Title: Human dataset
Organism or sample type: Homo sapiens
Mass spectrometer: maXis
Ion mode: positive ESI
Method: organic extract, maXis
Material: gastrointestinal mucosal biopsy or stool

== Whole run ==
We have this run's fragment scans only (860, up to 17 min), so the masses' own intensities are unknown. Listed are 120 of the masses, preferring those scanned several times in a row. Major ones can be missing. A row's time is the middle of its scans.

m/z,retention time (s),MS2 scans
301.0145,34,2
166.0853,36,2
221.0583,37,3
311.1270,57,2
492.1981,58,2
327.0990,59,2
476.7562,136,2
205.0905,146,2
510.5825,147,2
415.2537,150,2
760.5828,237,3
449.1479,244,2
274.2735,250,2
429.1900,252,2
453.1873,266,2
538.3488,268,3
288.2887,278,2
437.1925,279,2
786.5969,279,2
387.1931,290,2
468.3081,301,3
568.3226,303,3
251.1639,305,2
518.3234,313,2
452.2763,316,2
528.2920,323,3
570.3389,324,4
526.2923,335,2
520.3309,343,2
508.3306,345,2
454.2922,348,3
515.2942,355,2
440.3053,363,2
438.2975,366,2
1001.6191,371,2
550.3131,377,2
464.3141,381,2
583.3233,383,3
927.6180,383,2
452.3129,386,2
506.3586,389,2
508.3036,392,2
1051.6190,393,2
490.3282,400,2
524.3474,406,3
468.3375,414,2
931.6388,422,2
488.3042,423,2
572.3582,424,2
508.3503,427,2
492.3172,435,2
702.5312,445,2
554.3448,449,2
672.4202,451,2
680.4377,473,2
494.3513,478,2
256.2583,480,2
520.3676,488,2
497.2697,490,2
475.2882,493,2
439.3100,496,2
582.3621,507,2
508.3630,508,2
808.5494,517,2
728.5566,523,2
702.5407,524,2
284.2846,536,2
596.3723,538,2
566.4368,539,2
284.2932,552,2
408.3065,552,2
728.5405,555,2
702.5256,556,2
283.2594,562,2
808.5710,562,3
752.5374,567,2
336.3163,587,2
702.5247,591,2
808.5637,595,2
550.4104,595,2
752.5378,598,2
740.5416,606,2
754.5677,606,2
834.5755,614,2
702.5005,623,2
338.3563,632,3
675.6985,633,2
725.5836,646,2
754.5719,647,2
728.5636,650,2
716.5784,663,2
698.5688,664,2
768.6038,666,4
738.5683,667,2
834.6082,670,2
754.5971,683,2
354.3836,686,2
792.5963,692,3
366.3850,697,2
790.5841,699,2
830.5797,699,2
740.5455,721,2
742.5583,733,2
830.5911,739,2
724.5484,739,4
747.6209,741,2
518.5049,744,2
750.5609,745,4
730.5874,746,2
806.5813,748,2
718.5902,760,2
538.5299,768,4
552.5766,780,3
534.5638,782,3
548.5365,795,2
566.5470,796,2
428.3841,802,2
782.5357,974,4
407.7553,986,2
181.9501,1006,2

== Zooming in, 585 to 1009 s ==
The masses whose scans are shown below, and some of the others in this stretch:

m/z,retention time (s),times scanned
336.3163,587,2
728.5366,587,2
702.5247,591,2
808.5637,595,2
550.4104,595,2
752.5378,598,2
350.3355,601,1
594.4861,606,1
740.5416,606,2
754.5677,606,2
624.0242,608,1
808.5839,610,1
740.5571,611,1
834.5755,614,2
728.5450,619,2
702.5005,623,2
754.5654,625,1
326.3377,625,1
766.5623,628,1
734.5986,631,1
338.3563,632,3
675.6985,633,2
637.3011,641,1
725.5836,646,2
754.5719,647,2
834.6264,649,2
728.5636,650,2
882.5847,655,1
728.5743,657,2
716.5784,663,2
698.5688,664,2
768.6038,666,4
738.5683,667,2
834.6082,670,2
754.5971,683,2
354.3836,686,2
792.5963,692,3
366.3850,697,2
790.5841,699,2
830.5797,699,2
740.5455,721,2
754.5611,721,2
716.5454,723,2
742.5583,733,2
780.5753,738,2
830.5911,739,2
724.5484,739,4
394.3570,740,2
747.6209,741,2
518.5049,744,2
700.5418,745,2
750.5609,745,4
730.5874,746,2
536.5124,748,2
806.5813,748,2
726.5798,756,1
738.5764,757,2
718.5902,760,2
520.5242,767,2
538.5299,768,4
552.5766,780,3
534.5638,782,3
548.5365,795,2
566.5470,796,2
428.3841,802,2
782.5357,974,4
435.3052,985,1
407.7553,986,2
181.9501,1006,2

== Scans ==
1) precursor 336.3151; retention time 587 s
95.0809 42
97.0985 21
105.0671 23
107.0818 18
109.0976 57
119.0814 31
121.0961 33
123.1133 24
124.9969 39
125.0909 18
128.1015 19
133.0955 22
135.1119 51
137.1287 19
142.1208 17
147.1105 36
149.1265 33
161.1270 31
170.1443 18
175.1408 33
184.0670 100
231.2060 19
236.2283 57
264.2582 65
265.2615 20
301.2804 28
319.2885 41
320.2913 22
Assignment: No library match. No formula scored well. Mass differences fit NH3 to 319.2885. Fragments with one fitting formula: 135.1119 C5H15N2O2+, 121.0961 C4H13N2O2+.

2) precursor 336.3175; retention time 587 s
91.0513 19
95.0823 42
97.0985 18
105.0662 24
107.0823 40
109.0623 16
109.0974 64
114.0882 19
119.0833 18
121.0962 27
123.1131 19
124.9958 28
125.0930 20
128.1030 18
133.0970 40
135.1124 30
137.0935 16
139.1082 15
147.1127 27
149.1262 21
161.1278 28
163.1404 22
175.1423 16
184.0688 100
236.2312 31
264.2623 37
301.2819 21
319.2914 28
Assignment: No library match. No formula scored well. Mass differences fit NH3 to 319.2914. Fragments with one fitting formula: 121.0962 C4H13N2O2+.

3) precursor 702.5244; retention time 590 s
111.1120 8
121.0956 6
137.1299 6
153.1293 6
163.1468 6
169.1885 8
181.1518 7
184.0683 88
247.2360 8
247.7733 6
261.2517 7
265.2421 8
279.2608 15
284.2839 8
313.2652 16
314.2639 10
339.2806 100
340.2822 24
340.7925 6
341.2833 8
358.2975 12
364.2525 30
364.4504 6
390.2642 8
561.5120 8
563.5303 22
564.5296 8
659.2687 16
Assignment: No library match. No formula scored well. Fragments with one fitting formula: 163.1468 C12H19+, 121.0956 C4H13N2O2+.

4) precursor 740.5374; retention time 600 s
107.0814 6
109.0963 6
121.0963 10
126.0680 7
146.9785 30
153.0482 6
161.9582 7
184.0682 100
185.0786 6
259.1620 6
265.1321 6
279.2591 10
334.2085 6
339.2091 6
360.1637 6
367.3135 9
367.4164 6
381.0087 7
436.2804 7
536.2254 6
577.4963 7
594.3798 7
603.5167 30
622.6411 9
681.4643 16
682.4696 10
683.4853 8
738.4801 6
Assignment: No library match. No formula scored well. Mass differences fit C3H9N to 681.4643. Fragments with one fitting formula: 121.0963 C4H13N2O2+.

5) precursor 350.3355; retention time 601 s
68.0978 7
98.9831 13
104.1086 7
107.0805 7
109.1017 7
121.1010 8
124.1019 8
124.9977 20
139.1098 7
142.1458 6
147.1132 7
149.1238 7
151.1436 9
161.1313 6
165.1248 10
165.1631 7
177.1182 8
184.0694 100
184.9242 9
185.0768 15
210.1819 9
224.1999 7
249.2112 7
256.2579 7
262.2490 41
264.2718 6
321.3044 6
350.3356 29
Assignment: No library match. No formula scored well. Fragments with one fitting formula: 121.1010 C9H13+, 109.1017 C8H13+, 107.0805 C3H11N2O2+.

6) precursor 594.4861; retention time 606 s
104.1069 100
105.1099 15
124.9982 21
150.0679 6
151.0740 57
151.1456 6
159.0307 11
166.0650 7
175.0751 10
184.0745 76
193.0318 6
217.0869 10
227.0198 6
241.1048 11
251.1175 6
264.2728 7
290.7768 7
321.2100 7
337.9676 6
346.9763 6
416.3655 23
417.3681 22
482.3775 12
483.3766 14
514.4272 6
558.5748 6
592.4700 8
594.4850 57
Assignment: Assigned product ions: 483.3766 C25H56O6P+, 151.0740 C9H11O2+, 104.1069 C5H14NO+. Probably LPC O-24:0, C32H68NO6P, as [M+H]+. Confidence 0.76.

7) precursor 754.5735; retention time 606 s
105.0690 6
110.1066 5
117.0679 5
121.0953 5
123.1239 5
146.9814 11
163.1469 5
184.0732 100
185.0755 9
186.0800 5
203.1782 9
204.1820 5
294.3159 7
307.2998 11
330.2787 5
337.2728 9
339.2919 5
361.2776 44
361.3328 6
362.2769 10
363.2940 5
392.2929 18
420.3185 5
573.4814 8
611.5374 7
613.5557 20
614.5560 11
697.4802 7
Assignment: Assigned product ions: 613.5557 C41H73O3+, 611.5374 C41H71O3+, 337.2728 C21H37O3+, 307.2998 C21H39O+, 294.3159 C20H40N+, 203.1782 C15H23+. Ion formula probably C43H81NO7P+. Confidence 0.72. Likely class: Glycerophospholipids.

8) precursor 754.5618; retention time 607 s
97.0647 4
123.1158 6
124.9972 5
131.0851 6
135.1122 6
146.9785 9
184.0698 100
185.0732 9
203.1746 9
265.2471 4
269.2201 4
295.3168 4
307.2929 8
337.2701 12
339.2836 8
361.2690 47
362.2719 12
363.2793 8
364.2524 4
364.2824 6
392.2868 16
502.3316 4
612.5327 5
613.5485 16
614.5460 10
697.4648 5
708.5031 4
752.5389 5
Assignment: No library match. No formula scored well. Fragments with one fitting formula: 135.1122 C5H15N2O2+, 131.0851 C10H11+, 123.1158 C9H15+.

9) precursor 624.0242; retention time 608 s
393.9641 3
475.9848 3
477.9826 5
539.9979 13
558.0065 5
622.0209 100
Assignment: Likely inorganic or metal-containing ion. This scan alone may not settle the call. Confidence 0.64.

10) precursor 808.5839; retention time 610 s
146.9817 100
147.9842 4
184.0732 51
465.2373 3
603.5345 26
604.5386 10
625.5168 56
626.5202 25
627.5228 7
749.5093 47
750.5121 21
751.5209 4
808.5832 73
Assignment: Peaks explained: 751.5209 C41H77NaO8P+, 749.5093 C41H75NaO8P+, 146.9817 C2H5NaO4P+. Composition C44H84NNaO8P+; not identified further. Confidence 0.95. Likely class: Glycerophospholipids.

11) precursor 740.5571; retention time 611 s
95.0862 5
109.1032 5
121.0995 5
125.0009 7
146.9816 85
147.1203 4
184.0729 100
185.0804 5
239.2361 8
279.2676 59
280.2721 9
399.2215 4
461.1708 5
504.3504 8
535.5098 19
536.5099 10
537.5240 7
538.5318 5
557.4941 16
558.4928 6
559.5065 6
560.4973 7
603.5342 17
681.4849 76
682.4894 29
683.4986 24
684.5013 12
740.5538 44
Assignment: Ion formula probably C40H80NNaO7P+. Confidence 0.66. Likely class: Glycerophospholipids.

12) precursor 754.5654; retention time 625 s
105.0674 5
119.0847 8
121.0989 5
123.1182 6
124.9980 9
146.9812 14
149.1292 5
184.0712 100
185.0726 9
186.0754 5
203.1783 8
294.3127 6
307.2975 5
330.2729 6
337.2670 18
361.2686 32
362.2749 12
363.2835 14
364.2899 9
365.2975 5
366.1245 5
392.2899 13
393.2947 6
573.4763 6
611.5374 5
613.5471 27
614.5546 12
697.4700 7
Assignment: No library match. No formula scored well. Mass differences fit C2H8NO4P to 613.5471. Fragments with one fitting formula: 119.0847 C9H11+.

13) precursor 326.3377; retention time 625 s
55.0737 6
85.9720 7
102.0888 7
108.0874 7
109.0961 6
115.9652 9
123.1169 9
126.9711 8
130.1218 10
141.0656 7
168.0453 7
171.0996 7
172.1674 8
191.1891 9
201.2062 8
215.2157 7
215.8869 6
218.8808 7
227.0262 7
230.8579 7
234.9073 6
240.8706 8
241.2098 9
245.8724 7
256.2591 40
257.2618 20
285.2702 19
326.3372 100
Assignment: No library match. No formula scored well. Fragments with one fitting formula: 123.1169 C9H15+.

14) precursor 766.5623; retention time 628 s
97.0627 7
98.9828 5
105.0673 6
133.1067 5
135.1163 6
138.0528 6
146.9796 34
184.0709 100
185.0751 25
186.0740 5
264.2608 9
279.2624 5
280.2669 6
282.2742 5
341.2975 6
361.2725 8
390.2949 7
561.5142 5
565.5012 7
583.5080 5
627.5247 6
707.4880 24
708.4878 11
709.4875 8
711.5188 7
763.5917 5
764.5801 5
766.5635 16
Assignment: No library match. No formula scored well. Mass differences fit C3H9N to 707.4880. Fragments with one fitting formula: 135.1163 C10H15+.

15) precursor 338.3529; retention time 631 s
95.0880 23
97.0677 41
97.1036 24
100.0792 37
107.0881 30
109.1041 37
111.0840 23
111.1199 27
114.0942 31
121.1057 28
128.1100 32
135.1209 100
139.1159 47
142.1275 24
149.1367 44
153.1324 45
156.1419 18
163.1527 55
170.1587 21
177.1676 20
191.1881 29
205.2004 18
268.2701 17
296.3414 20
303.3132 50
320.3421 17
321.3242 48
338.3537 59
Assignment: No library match. No formula scored well. Mass differences fit NH3 to 321.3242, H2O to 320.3421, C2H2O to 296.3414.

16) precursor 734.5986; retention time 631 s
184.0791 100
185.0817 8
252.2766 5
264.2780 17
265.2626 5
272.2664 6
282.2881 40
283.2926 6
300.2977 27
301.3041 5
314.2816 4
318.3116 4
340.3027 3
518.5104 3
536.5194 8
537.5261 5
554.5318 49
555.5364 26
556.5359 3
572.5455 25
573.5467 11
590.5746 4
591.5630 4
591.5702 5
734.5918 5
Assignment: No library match. No formula scored well. Mass differences fit C6H10O5 to 572.5455, C6H12O6 to 554.5318.

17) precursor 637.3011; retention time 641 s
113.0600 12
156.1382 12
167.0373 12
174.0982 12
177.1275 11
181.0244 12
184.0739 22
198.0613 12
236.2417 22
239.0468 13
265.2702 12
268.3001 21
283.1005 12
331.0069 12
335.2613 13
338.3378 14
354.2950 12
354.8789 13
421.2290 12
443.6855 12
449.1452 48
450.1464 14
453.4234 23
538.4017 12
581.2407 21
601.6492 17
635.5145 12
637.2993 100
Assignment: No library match. No formula scored well. Fragments with one fitting formula: 156.1382 C9H18NO+, 113.0600 C6H9O2+.

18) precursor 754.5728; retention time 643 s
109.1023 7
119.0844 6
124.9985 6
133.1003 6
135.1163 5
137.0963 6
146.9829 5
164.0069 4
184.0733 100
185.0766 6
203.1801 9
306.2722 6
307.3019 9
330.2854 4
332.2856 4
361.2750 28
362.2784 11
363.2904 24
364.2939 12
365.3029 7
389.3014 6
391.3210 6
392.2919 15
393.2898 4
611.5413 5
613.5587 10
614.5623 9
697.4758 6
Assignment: Assigned ions: 614.5623 C37H77NO3P+, 365.3029 C23H41O3+, 364.2939 C19H43NO3P+, 137.0963 C9H13O+, 133.1003 C10H13+, 119.0844 C9H11+. Ion formula probably C43H81NO7P+. Confidence 0.72. Likely class: Glycerophospholipids.

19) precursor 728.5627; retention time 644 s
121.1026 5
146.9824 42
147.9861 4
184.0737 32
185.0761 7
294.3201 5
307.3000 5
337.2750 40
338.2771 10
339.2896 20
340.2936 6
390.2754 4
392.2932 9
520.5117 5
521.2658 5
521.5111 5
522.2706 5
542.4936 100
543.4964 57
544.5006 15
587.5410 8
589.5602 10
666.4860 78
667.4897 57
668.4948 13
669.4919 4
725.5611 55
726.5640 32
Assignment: Ion formula probably C41H79NO7P+. This scan alone may not settle the call. Confidence 0.74.

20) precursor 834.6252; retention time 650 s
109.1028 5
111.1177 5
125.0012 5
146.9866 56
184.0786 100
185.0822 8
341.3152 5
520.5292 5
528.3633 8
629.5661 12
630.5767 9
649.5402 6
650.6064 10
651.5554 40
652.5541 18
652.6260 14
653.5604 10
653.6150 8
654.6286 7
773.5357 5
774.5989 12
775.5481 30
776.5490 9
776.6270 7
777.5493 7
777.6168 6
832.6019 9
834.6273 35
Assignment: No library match. No formula scored well. Mass differences fit C3H9N to 775.5481, C2H4O2 to 774.5989.

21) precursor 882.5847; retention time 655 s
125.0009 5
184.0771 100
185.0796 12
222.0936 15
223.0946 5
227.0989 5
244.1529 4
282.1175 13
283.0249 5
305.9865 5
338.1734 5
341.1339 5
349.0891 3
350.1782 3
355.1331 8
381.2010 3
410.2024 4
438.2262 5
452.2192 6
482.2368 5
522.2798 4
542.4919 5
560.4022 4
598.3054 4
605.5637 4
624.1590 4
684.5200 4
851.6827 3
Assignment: Peaks explained: 355.1331 C24H19O3+, 341.1339 C13H26O8P+, 338.1734 C21H24NO3+, 282.1175 C10H20NO8+. Ion formula probably C48H85NO11P+.

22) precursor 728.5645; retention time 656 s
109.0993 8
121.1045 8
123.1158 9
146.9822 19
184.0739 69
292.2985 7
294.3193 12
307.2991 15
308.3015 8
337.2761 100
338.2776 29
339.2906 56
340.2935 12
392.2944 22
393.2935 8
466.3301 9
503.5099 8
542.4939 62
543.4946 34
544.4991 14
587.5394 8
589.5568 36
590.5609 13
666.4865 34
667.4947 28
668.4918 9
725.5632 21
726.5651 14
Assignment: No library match. No formula scored well. Fragments with one fitting formula: 123.1158 C9H15+.

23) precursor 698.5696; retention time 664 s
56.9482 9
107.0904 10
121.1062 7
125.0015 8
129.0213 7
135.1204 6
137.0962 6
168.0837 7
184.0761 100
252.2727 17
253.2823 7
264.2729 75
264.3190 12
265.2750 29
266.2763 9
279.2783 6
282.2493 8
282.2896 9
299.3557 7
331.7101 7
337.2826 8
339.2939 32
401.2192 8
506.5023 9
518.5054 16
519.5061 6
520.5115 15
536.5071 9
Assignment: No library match. No formula scored well. Mass differences fit C6H12O6 to 518.5054. Fragments with one fitting formula: 137.0962 C9H13O+.

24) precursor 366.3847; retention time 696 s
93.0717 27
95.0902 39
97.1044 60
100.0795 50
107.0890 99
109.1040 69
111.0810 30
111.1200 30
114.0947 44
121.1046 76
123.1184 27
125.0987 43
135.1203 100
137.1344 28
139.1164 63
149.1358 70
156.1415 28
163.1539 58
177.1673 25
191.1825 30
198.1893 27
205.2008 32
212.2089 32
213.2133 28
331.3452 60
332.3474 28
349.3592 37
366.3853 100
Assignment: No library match. No formula scored well. Mass differences fit H2O + NH3 to 331.3452. Fragments with one fitting formula: 163.1539 C6H19N4O+.

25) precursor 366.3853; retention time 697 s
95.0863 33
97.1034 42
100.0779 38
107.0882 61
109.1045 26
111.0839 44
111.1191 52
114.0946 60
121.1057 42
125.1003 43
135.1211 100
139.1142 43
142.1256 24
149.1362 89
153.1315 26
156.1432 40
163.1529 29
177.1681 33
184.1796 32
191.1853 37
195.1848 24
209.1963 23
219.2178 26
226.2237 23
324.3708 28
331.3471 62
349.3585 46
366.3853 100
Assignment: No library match. No formula scored well. Mass differences fit NH3 to 349.3585, H2O + NH3 to 331.3471.

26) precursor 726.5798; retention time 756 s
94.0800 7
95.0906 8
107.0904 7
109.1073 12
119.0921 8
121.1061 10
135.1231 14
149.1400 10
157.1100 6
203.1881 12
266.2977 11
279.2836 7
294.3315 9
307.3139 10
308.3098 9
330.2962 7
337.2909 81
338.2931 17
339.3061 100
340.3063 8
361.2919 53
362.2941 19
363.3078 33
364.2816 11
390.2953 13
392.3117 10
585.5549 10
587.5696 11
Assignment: Ion formula probably C42H81NO6P+. This ion alone may not settle the call.

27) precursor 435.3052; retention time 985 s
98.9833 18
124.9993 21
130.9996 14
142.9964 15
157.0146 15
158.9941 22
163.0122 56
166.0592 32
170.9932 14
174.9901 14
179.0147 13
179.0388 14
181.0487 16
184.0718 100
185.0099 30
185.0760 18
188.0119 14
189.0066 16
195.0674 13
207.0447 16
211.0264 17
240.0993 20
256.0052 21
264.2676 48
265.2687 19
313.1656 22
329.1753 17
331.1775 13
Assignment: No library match. No formula scored well. Fragments with one fitting formula: 142.9964 C5H3O5+.

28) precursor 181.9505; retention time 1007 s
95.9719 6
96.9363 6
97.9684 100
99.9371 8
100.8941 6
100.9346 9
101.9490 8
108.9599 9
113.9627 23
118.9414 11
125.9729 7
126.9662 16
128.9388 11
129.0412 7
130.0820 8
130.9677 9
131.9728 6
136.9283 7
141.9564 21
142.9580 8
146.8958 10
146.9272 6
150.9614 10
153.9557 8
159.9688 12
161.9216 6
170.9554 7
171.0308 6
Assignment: Likely inorganic or metal-containing ion. Confidence 0.80.

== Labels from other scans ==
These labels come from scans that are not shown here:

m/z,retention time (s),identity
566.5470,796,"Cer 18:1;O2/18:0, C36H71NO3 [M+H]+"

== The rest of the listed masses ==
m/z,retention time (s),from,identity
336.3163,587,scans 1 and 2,no label
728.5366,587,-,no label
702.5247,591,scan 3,no label
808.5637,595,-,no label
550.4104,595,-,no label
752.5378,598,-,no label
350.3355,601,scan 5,no label
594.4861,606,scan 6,"likely LPC O-24:0, C32H68NO6P [M+H]+"
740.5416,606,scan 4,no label
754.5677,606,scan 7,tentatively C43H81NO7P+
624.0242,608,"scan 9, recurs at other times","probably an inorganic or metal-containing ion (perhaps background, or a peak's tail)"
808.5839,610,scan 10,C44H84NNaO8P+
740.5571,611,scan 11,tentatively C40H80NNaO7P+
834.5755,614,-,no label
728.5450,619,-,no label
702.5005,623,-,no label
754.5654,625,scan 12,no label
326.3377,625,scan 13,no label
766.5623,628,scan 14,no label
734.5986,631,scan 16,no label
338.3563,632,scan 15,no label
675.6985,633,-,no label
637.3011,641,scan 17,no label
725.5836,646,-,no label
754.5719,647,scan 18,tentatively C43H81NO7P+
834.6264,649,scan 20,no label
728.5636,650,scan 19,tentatively C41H79NO7P+
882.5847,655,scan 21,tentatively C48H85NO11P+
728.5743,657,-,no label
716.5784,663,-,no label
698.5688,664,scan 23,no label
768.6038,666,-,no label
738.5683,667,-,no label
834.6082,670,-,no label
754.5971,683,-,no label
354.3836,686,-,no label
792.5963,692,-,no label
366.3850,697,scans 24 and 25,no label
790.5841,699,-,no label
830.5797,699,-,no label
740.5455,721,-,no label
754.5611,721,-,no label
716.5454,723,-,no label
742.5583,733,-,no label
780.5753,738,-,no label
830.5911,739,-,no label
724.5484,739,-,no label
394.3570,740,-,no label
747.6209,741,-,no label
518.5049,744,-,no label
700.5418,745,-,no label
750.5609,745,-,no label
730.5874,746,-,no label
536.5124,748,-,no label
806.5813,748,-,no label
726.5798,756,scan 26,tentatively C42H81NO6P+
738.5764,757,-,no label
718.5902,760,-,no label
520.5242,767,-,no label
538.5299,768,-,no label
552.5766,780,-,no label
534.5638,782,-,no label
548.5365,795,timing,probably [M+H-H2O]+ of the molecule that gives 566.5470 (Cer 18:1;O2/18:0)
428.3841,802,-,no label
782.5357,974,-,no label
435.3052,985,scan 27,no label
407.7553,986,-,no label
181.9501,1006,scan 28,probably an inorganic or metal-containing ion

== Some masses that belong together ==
- At 796 s, 2 masses probably come from one molecule, Cer 18:1;O2/18:0 (C36H71NO3): 566.5470 [M+H]+ and 548.5365 [M+H-H2O]+.